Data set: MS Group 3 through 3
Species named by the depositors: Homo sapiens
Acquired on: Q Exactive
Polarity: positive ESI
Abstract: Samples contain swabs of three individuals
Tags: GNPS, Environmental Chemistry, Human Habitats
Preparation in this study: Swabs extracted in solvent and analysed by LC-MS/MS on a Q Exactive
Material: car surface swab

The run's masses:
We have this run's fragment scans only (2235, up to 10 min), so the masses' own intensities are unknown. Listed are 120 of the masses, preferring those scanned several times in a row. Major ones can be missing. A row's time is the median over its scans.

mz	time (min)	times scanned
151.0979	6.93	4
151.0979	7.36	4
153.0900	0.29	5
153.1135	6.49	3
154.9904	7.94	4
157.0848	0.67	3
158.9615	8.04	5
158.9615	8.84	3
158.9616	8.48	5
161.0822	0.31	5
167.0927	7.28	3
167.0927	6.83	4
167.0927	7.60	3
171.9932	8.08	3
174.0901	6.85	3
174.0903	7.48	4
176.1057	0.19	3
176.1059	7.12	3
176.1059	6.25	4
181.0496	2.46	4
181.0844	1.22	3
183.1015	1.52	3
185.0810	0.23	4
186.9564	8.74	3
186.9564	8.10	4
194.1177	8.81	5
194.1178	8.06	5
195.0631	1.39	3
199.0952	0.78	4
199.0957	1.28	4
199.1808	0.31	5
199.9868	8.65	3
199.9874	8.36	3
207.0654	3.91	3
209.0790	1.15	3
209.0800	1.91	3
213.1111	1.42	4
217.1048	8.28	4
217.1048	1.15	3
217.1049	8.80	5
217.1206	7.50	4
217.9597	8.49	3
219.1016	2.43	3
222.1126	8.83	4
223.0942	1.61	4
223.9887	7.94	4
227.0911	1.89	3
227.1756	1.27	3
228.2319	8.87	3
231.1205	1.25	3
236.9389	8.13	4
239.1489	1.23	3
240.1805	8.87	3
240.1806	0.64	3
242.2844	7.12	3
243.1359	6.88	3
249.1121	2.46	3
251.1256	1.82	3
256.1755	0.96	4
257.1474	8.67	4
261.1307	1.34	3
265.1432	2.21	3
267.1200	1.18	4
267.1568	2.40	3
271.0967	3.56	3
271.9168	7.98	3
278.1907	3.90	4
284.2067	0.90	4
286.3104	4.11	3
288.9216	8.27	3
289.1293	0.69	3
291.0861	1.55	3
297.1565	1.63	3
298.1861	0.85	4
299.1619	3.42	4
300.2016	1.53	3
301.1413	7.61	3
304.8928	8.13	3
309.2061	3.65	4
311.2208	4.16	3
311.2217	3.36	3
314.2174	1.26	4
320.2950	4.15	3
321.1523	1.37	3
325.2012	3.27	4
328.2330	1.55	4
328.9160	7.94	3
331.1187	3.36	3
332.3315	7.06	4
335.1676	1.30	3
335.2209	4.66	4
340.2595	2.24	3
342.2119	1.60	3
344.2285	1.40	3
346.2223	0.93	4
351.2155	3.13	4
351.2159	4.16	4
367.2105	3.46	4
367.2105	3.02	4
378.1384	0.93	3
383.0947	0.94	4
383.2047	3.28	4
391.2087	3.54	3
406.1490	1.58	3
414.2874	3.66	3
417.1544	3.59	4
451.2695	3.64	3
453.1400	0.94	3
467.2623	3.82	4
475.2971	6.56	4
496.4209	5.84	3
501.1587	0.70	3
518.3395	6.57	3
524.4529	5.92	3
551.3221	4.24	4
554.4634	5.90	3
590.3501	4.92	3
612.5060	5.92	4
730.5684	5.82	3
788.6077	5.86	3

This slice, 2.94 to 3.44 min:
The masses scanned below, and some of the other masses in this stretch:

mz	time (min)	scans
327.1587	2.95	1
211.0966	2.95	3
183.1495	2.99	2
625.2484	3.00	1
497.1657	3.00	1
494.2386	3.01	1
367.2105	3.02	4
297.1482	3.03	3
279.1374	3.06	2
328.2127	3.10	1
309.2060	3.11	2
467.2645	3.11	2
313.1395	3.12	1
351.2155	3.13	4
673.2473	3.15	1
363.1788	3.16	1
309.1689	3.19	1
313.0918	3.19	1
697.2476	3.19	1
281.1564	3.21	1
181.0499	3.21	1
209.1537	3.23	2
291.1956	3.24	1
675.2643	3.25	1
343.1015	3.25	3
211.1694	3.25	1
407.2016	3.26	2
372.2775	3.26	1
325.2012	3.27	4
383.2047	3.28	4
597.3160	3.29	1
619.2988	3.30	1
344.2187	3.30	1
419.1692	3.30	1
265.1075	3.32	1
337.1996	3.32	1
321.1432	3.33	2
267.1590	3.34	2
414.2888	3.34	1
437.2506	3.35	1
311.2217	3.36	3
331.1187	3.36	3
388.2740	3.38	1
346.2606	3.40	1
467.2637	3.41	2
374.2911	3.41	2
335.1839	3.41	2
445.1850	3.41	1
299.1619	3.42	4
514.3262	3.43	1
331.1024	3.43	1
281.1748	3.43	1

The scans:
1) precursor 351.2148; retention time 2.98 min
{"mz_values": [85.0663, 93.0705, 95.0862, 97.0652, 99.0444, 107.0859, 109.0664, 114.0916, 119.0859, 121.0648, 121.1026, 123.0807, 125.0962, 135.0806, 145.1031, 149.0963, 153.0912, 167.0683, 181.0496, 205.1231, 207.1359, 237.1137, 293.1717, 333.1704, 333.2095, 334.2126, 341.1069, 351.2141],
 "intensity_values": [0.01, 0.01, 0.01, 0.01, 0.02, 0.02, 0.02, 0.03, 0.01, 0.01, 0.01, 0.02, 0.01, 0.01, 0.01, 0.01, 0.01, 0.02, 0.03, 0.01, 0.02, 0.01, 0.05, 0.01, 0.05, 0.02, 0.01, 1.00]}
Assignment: Fragments with one fitting formula: 149.0963 C10H13O+, 135.0806 C9H11O+, 125.0962 C8H13O+, 123.0807 C8H11O+, 121.0648 C8H9O+, 119.0859 C9H11+, 114.0916 C6H12NO+, 107.0859 C8H11+, 99.0444 C5H7O2+, 97.0652 C6H9O+, 95.0862 C7H11+, 93.0705 C7H9+.

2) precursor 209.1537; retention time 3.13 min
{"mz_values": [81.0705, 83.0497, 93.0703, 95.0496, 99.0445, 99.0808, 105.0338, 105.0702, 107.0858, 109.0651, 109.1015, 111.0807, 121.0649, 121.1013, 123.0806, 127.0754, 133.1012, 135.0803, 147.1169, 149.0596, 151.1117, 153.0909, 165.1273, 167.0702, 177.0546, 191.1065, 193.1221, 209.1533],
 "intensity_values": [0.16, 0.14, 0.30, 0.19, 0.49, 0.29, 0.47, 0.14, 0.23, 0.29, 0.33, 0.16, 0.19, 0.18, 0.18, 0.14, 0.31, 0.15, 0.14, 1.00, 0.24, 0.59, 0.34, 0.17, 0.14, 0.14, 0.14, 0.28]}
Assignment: Ion C13H21O2+, likely [M+H]+ of C13H20O2; structure open.
Fragment ions:
81.0705: C6H9+ (loss of C7H12O2)
83.0497: C5H7O+ (loss of C8H14O)
93.0703: C7H9+ (loss of C6H12O2)
95.0496: C6H7O+ (loss of C7H14O)
99.0445: C5H7O2+ (loss of C8H14)
99.0808: C6H11O+ (loss of C7H10O)
105.0338: C7H5O+
105.0702: C8H9+ (loss of C5H12O2)
107.0858: C8H11+ (loss of C5H10O2)
109.0651: C7H9O+ (loss of C6H12O)
109.1015: C8H13+ (loss of C5H8O2)
111.0807: C7H11O+ (loss of C6H10O)
121.0649: C8H9O+ (loss of C5H12O)
121.1013: C9H13+ (loss of C4H8O2)
123.0806: C8H11O+ (loss of C5H10O)
127.0754: C7H11O2+ (loss of C6H10)
135.0803: C9H11O+ (loss of C4H10O)
147.1169: C11H15+ (loss of C2H6O2)
151.1117: C10H15O+ (loss of C3H6O)
153.0909: C9H13O2+ (loss of C4H8)
165.1273: C11H17O+ (loss of C2H4O)
193.1221: C12H17O2+ (loss of CH4)
209.1533: precursor
Structure candidates for C13H20O2 [M+H]+, most likely first:
CC(=O)C=CC12OC1(C)CCCC2(C)C (0.06)
hydroxy-beta-ionone, CC(=O)C=CC1=C(C)CC(O)CC1(C)C (0.04)
none of these (0.90)

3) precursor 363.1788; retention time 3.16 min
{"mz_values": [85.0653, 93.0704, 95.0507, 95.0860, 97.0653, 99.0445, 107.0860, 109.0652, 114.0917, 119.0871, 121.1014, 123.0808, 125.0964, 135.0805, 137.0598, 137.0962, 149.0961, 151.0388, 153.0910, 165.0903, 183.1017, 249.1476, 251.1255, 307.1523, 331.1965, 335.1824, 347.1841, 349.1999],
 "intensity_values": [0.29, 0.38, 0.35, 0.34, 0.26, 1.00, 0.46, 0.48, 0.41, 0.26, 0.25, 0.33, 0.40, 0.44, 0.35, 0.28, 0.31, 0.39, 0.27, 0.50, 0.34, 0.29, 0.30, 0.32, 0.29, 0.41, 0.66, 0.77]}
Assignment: Best ion formula, uncertain: C20H27O6+.
Fragment ions:
85.0653: C5H9O+
93.0704: C7H9+
95.0860: C7H11+
97.0653: C6H9O+
99.0445: C5H7O2+
107.0860: C8H11+
109.0652: C7H9O+
121.1014: C9H13+
123.0808: C8H11O+
125.0964: C8H13O+
135.0805: C9H11O+
137.0598: C8H9O2+
137.0962: C9H13O+
149.0961: C10H13O+
151.0388: C8H7O3+
153.0910: C9H13O2+
165.0903: C10H13O2+ (loss of C10H14O4)
183.1017: C10H15O3+ (loss of C10H12O3)
249.1476: C15H21O3+ (loss of C5H6O3)

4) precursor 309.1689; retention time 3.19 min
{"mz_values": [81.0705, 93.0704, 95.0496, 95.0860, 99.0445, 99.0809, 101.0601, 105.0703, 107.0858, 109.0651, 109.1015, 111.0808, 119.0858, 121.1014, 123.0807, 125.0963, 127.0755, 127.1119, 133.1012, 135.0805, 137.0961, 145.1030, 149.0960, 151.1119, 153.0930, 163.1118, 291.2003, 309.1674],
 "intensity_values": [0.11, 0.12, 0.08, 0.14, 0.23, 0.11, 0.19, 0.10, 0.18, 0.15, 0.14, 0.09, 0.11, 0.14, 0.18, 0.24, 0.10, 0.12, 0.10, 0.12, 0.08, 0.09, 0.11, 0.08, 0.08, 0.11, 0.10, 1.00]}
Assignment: Neutral losses: C6H10O4 to 163.1118. Formula candidates: C17H25O5+ 0.76. Under C17H25O5+: assigned product ions: 163.1118 C11H15O+, 151.1119 C10H15O+, 149.0960 C10H13O+, 137.0961 C9H13O+, 135.0805 C9H11O+, 127.1119 C8H15O+, 127.0755 C7H11O2+, 125.0963 C8H13O+, 123.0807 C8H11O+, 121.1014 C9H13+, 119.0858 C9H11+, 111.0808 C7H11O+, 109.1015 C8H13+, 109.0651 C7H9O+, 107.0858 C8H11+, 105.0703 C8H9+, 101.0601 C5H9O2+, 99.0809 C6H11O+, 99.0445 C5H7O2+, 95.0860 C7H11+, 95.0496 C6H7O+, 93.0704 C7H9+, 81.0705 C6H9+.

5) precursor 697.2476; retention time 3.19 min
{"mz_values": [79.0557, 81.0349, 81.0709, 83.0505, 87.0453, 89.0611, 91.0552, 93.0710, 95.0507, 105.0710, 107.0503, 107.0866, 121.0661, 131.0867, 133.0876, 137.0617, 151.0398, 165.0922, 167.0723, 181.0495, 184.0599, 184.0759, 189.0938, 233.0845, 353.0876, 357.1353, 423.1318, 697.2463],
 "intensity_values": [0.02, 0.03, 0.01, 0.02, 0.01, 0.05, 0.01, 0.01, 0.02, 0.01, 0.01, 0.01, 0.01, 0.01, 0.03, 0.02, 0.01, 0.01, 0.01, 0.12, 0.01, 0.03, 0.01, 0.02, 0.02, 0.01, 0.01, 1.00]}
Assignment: Composition C34H42NaO14+; not identified further. Another ion of the same compound would help confirm this.

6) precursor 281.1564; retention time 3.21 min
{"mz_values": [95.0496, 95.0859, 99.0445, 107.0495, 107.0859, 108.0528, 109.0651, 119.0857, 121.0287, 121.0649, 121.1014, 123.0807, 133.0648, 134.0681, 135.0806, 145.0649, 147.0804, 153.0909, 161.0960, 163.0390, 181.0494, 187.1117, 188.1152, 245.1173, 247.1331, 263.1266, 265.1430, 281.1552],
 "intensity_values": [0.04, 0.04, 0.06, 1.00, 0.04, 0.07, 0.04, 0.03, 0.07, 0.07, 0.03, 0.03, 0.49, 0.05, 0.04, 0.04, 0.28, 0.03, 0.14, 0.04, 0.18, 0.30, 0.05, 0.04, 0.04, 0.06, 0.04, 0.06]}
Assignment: Fragments with one fitting formula: 121.0649 C8H9O+, 107.0495 C7H7O+, 99.0445 C5H7O2+. Formula candidates: C16H25O2S+ 0.45.

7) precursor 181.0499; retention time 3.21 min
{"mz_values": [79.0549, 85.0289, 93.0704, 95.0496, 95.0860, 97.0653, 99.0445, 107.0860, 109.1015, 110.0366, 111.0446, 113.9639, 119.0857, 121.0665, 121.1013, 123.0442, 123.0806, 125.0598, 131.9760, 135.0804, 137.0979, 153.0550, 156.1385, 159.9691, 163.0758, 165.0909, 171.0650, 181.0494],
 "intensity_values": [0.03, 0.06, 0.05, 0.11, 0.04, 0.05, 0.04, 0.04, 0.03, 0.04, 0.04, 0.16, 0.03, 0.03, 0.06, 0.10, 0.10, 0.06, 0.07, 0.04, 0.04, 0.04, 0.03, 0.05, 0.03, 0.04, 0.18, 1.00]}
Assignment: Composition C9H9O4+; not identified further. Possibly formed in the source.

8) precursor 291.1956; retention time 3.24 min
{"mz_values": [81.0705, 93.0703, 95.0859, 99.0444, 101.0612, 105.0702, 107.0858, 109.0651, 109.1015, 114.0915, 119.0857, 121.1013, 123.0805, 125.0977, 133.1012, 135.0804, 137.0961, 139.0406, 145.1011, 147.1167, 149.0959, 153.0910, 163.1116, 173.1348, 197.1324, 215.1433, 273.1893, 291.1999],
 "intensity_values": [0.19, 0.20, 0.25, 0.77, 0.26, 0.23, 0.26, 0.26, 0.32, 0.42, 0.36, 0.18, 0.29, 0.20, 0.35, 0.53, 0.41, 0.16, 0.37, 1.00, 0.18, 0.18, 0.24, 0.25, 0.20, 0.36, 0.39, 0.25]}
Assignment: Ion C18H27O3+, likely [M+H]+ of C18H26O3; structure open.
Fragment ions:
81.0705: C6H9+
93.0703: C7H9+ (loss of C11H18O3)
95.0859: C7H11+ (loss of C11H16O3)
99.0444: C5H7O2+ (loss of C13H20O)
105.0702: C8H9+ (loss of C10H18O3)
107.0858: C8H11+ (loss of C10H16O3)
109.0651: C7H9O+ (loss of C11H18O2)
109.1015: C8H13+ (loss of C10H14O3)
119.0857: C9H11+ (loss of C9H16O3)
121.1013: C9H13+ (loss of C9H14O3)
123.0805: C8H11O+ (loss of C10H16O2)
135.0804: C9H11O+ (loss of C9H16O2)
137.0961: C9H13O+ (loss of C9H14O2)
145.1011: C11H13+ (loss of C7H14O3)
147.1167: C11H15+ (loss of C7H12O3)
149.0959: C10H13O+ (loss of C8H14O2)
153.0910: C9H13O2+ (loss of C9H14O)
163.1116: C11H15O+ (loss of C7H12O2)
197.1324: C15H17+
215.1433: C15H19O+ (loss of C3H8O2)

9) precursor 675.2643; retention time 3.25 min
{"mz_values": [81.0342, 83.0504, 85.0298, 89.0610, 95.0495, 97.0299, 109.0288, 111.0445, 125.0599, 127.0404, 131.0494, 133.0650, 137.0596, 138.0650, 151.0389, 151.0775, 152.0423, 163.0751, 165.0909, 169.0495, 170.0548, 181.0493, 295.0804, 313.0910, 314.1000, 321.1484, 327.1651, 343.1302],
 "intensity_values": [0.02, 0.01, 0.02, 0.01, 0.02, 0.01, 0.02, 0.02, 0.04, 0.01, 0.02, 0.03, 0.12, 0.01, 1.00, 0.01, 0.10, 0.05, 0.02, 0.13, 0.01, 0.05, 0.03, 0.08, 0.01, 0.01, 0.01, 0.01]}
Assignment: Tentatively COc1cc(CC(CO)C(CO)Cc2ccc(OC3OC(COC(=O)c4ccc(O)c(OC)c4)C(O)C(O)C3O)c(OC)c2)ccc1O or a related isomer (C34H42O14, [M+H]+).
Fragment ions:
137.0596: C8H9O2+
151.0389: C8H7O3+
163.0751: C10H11O2+
169.0495: C8H9O4+
181.0493: C9H9O4+
313.0910: C14H17O8+
Structure candidates for C34H42O14 [M+H]+, most likely first:
COc1cc(CC(CO)C(CO)Cc2ccc(OC3OC(COC(=O)c4ccc(O)c(OC)c4)C(O)C(O)C3O)c(OC)c2)ccc1O (0.41)
none of these (0.59)

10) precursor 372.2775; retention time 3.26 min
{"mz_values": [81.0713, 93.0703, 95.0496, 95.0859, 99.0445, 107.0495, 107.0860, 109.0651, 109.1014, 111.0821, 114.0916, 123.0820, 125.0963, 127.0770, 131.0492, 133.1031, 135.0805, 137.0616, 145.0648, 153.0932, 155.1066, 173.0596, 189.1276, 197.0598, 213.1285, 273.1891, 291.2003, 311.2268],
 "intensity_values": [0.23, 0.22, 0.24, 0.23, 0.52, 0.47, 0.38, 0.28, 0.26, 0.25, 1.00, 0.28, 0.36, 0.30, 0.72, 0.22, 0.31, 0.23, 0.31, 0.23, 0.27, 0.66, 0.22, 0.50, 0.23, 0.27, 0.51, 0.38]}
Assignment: Fragments with one fitting formula: 135.0805 C9H11O+, 125.0963 C8H13O+, 114.0916 C6H12NO+, 109.1014 C8H13+, 109.0651 C7H9O+, 107.0860 C8H11+, 107.0495 C7H7O+, 99.0445 C5H7O2+, 95.0859 C7H11+, 95.0496 C6H7O+, 93.0703 C7H9+.

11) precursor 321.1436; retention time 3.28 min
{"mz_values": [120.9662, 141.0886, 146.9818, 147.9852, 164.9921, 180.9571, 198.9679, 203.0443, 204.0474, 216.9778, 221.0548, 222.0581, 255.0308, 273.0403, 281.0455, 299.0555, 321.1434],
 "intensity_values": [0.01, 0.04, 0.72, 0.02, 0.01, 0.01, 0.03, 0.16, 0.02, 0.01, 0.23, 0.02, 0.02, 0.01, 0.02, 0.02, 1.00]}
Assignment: Likely Bis(2-butoxyethyl) hydrogen phosphate, CCCCOCCOP(=O)(O)OCCOCCCC (C12H27O6P, [M+Na]+). Class: Organic phosphoric acids and derivatives.
Fragment ions:
141.0886: C6H14NaO2+ (loss of C6H13O4P)
146.9818: C2H5NaO4P+ (loss of C10H22O2)
203.0443: C6H13NaO4P+ (loss of C6H14O2)
221.0548: C6H15NaO5P+ (loss of C6H12O)
321.1434: precursor
Structure candidates for C12H27O6P [M+Na]+, most likely first:
Bis(2-butoxyethyl) hydrogen phosphate, CCCCOCCOP(=O)(O)OCCOCCCC (0.83)
none of these (0.17)

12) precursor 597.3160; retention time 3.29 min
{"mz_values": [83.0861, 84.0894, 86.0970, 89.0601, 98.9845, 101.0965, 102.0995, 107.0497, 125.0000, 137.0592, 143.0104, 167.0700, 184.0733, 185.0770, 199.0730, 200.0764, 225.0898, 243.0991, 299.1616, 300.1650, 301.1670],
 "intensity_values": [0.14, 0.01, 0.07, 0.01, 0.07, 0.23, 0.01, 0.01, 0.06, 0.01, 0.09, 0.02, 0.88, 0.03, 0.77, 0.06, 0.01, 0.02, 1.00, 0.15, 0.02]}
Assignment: Comes out with scan 11, and together they fit one molecule, C12H27O6P, as [M+Na]+ there and [2M+H]+ here. Going by this scan only: The ion at 299.1616 would be the monomer if this is a proton-bound dimer. Fragments with one fitting formula: 101.0965 C6H13O+, 86.0970 C5H12N+, 83.0861 C6H11+.

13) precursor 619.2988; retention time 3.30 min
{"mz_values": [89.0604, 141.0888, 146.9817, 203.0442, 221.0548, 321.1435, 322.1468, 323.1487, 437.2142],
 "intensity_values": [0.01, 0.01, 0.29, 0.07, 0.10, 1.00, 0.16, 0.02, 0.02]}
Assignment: Elutes with scan 11, and the two masses fit one molecule, C12H27O6P, as [M+Na]+ there and [2M+Na]+ here. That would make the ion C24H54NaO12P2+.
Fragment ions:
221.0548: C6H15NaO5P+
321.1435: C12H27NaO6P+

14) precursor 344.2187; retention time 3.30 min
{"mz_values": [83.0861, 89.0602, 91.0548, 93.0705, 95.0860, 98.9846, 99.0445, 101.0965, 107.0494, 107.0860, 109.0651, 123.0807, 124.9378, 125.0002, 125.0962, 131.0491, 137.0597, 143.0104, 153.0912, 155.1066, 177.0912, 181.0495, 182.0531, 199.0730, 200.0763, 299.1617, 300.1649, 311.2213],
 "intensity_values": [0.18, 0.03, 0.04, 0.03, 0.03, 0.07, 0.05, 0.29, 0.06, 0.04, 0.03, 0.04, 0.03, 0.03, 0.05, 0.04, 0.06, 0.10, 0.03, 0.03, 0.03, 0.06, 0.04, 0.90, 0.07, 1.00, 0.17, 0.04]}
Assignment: Neutral losses: C2H7N to 299.1617. Fragments with one fitting formula: 107.0494 C7H7O+, 101.0965 C6H13O+, 83.0861 C6H11+.

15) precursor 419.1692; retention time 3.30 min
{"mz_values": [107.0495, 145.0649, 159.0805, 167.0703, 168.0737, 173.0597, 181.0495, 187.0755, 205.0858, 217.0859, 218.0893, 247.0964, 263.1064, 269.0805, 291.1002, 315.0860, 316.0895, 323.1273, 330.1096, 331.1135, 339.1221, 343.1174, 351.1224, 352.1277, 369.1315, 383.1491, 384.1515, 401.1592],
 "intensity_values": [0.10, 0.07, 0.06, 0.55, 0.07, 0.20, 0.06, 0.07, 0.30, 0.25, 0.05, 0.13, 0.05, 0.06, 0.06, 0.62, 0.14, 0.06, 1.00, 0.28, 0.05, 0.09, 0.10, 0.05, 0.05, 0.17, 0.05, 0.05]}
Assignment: Likely syringaresinol, COc1cc(C2OCC3C(c4cc(OC)c(O)c(OC)c4)OCC23)cc(OC)c1O or a close isomer (C22H26O8, [M+H]+).
Fragment ions:
107.0495: C7H7O+
145.0649: C10H9O+
159.0805: C11H11O+
167.0703: C9H11O3+
173.0597: C11H9O2+
181.0495: C9H9O4+
187.0755: C12H11O2+
205.0858: C12H13O3+
217.0859: C13H13O3+
247.0964: C14H15O4+ (loss of C8H12O4)
269.0805: C16H13O4+ (loss of C6H14O4)
315.0860: C17H15O6+ (loss of C5H12O2)
323.1273: C20H19O4+
330.1096: C18H18O6+•
339.1221: C20H19O5+
343.1174: C19H19O6+ (loss of C3H8O2)
351.1224: C21H19O5+
383.1491: C22H23O6+ (loss of 2 H2O)
401.1592: C22H25O7+ (loss of H2O)
Structure candidates for C22H26O8 [M+H]+, most likely first:
syringaresinol, COc1cc(C2OCC3C(c4cc(OC)c(O)c(OC)c4)OCC23)cc(OC)c1O (0.33)
none of these (0.67)

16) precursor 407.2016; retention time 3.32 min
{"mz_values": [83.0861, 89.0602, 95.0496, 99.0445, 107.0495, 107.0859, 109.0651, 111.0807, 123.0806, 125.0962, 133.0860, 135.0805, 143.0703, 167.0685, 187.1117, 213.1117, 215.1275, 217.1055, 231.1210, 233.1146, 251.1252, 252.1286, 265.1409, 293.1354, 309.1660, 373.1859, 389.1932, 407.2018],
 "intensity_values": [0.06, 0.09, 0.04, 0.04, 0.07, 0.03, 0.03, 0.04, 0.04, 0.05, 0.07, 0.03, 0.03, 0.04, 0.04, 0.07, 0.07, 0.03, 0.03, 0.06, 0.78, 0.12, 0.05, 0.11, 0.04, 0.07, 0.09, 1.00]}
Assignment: Formula candidates: C17H31N2O9+ 0.66. The first would be C17H30N2O9 as [M+H]+. Under C17H31N2O9+: peaks explained: 389.1932 C17H29N2O8+, 309.1660 C12H25N2O7+, 293.1354 C11H21N2O7+, 265.1409 C10H21N2O6+, 251.1252 C9H19N2O6+, 215.1275 C11H19O4+, 213.1117 C11H17O4+, 187.1117 C13H15O+, 143.0703 C7H11O3+, 125.0962 C8H13O+, 123.0806 C8H11O+, 111.0807 C7H11O+, 109.0651 C7H9O+, 107.0859 C8H11+, 107.0495 C7H7O+, 99.0445 C5H7O2+, 95.0496 C6H7O+, 89.0602 C4H9O2+, 83.0861 C6H11+.

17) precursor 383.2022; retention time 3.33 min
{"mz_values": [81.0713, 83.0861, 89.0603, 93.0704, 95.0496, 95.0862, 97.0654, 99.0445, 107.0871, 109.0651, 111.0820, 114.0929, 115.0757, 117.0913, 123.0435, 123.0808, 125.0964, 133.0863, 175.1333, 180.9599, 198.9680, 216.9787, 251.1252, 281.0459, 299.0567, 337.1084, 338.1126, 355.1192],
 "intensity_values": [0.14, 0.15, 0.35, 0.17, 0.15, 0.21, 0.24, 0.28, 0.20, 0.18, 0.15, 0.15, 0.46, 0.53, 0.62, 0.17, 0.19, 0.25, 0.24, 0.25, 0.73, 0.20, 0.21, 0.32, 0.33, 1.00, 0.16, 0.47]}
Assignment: Fragments with one fitting formula: 125.0964 C8H13O+, 123.0808 C8H11O+, 117.0913 C6H13O2+, 115.0757 C6H11O2+, 109.0651 C7H9O+, 99.0445 C5H7O2+, 97.0654 C6H9O+, 95.0862 C7H11+, 95.0496 C6H7O+, 93.0704 C7H9+, 89.0603 C4H9O2+, 83.0861 C6H11+. Often a marker: 89.0603 (polyethylene glycol unit); isomers are possible.

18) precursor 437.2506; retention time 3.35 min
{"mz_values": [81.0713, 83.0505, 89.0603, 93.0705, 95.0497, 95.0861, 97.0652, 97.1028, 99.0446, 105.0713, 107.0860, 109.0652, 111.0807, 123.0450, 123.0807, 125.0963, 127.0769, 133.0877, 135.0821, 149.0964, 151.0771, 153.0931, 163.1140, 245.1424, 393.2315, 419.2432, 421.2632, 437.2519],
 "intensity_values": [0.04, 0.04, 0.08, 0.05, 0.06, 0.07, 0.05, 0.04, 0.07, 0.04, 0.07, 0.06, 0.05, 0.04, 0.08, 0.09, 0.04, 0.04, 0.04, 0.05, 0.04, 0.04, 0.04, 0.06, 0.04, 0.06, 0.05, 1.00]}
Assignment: Best ion formula, uncertain: C22H38NaO7+. The call may need more than this one scan.

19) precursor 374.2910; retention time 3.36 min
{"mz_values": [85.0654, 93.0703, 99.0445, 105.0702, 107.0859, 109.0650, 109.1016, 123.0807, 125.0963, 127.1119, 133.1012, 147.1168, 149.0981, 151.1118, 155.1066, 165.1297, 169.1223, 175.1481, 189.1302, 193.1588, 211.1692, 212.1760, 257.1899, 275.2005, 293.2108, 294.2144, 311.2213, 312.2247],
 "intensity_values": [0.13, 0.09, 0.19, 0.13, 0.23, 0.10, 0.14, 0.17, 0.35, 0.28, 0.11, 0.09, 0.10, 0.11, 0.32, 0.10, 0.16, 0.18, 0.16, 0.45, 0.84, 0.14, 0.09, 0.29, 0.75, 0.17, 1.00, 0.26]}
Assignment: Best ion formula, uncertain: C20H40NO5+. The call may need more than this one scan.
Fragment ions:
85.0654: C5H9O+
93.0703: C7H9+
99.0445: C5H7O2+
105.0702: C8H9+
107.0859: C8H11+
109.0650: C7H9O+
109.1016: C8H13+
123.0807: C8H11O+
125.0963: C8H13O+
127.1119: C8H15O+
147.1168: C11H15+
151.1118: C10H15O+
155.1066: C9H15O2+
169.1223: C10H17O2+
175.1481: C13H19+
193.1588: C13H21O+
211.1692: C13H23O2+ (loss of C7H17NO3)
257.1899: C18H25O+
275.2005: C18H27O2+
293.2108: C18H29O3+
311.2213: C18H31O4+

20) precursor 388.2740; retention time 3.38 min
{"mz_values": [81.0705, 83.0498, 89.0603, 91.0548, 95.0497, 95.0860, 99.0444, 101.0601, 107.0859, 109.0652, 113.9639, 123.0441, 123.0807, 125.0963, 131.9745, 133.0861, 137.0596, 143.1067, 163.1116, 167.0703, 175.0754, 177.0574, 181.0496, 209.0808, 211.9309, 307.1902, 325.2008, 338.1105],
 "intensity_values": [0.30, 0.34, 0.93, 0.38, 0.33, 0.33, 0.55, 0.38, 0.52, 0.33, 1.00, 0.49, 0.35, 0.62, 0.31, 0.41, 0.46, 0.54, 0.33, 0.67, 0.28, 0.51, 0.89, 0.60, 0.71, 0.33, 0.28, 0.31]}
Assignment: Fragments with one fitting formula: 143.1067 C8H15O2+, 125.0963 C8H13O+, 123.0807 C8H11O+, 123.0441 C7H7O2+, 109.0652 C7H9O+, 107.0859 C8H11+, 101.0601 C5H9O2+, 99.0444 C5H7O2+, 95.0860 C7H11+, 95.0497 C6H7O+, 91.0548 C7H7+, 89.0603 C4H9O2+, 83.0498 C5H7O+, 81.0705 C6H9+. Often a marker: 91.0548 (benzyl or tropylium), 89.0603 (polyethylene glycol unit); isomers are possible.

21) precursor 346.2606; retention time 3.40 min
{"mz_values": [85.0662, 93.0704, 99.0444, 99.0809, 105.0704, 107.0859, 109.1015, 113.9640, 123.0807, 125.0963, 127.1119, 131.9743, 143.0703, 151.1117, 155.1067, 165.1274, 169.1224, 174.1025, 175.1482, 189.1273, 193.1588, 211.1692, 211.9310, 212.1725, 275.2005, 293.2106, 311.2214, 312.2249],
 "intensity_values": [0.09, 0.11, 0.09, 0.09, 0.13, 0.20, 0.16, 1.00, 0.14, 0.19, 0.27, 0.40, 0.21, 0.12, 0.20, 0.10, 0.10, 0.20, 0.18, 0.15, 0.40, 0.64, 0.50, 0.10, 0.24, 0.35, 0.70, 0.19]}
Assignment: Best ion formula, uncertain: C18H36NO5+.
Fragment ions:
93.0704: C7H9+
99.0444: C5H7O2+
99.0809: C6H11O+
105.0704: C8H9+
107.0859: C8H11+
109.1015: C8H13+
123.0807: C8H11O+
125.0963: C8H13O+
127.1119: C8H15O+
143.0703: C7H11O3+
151.1117: C10H15O+
155.1067: C9H15O2+ (loss of C9H21NO3)
165.1274: C11H17O+
169.1224: C10H17O2+ (loss of C8H19NO3)
175.1482: C13H19+
189.1273: C13H17O+
211.1692: C13H23O2+ (loss of C5H13NO3)
275.2005: C18H27O2+
293.2106: C18H29O3+ (loss of 2 H2O + NH3)
311.2214: C18H31O4+ (loss of H2O + NH3)

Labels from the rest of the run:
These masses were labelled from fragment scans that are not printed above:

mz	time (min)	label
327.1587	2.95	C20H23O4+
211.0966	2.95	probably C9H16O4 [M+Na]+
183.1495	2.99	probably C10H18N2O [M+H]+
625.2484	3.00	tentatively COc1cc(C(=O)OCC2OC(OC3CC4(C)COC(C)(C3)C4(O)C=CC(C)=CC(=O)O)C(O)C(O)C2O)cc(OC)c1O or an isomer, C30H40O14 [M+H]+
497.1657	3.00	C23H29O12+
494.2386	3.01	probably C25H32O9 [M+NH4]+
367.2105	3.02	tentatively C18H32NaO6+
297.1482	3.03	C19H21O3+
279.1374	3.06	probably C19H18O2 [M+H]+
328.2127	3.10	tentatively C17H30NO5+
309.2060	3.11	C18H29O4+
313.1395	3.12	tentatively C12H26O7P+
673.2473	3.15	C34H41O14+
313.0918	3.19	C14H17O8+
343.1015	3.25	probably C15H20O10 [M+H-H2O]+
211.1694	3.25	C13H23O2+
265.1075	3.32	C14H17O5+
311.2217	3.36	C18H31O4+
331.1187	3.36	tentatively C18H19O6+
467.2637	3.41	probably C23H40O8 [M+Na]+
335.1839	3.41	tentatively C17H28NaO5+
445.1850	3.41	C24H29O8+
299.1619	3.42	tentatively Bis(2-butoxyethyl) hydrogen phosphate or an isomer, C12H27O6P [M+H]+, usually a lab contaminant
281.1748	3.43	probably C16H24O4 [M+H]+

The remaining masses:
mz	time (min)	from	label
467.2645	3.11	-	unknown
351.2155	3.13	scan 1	unknown
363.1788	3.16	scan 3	tentatively C20H27O6+
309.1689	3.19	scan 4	unknown
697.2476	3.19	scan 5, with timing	probably [M+Na]+ of the molecule that gives 675.2643 (C34H42O14)
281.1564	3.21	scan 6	unknown
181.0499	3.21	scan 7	probably C9H9O4+
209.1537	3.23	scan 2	probably C13H20O2 [M+H]+
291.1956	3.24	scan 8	probably C18H26O3 [M+H]+
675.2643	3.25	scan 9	tentatively COc1cc(CC(CO)C(CO)Cc2ccc(OC3OC(COC(=O)c4ccc(O)c(OC)c4)C(O)C(O)C3O)c(OC)c2)ccc1O or an isomer, C34H42O14 [M+H]+
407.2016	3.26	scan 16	unknown
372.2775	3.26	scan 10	unknown
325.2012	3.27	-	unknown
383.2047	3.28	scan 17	unknown
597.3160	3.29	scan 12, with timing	probably [2M+H]+ of the molecule that gives 321.1432 (likely Bis(2-butoxyethyl) hydrogen phosphate), usually a lab contaminant
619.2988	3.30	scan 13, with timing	probably [2M+Na]+ of the molecule that gives 321.1432 (likely Bis(2-butoxyethyl) hydrogen phosphate), usually a lab contaminant
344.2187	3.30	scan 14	unknown
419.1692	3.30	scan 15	likely syringaresinol or an isomer, C22H26O8 [M+H]+
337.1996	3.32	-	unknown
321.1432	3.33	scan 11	likely Bis(2-butoxyethyl) hydrogen phosphate, C12H27O6P [M+Na]+, usually a lab contaminant
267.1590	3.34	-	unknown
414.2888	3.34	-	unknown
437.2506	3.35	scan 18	tentatively C22H38NaO7+
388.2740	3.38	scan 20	unknown
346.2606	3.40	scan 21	tentatively C18H36NO5+
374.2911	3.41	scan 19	tentatively C20H40NO5+
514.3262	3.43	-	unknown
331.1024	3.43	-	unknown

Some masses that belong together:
- At 3.25 min, 2 masses probably come from one molecule, tentatively COc1cc(CC(CO)C(CO)Cc2ccc(OC3OC(COC(=O)c4ccc(O)c(OC)c4)C(O)C(O)C3O)c(OC)c2)ccc1O or an isomer (C34H42O14): 675.2643 [M+H]+ and 697.2476 [M+Na]+.
- At 3.33 min, 3 masses probably come from one molecule, likely Bis(2-butoxyethyl) hydrogen phosphate (C12H27O6P), usually a lab contaminant: 321.1432 [M+Na]+, 597.3160 [2M+H]+ and 619.2988 [2M+Na]+.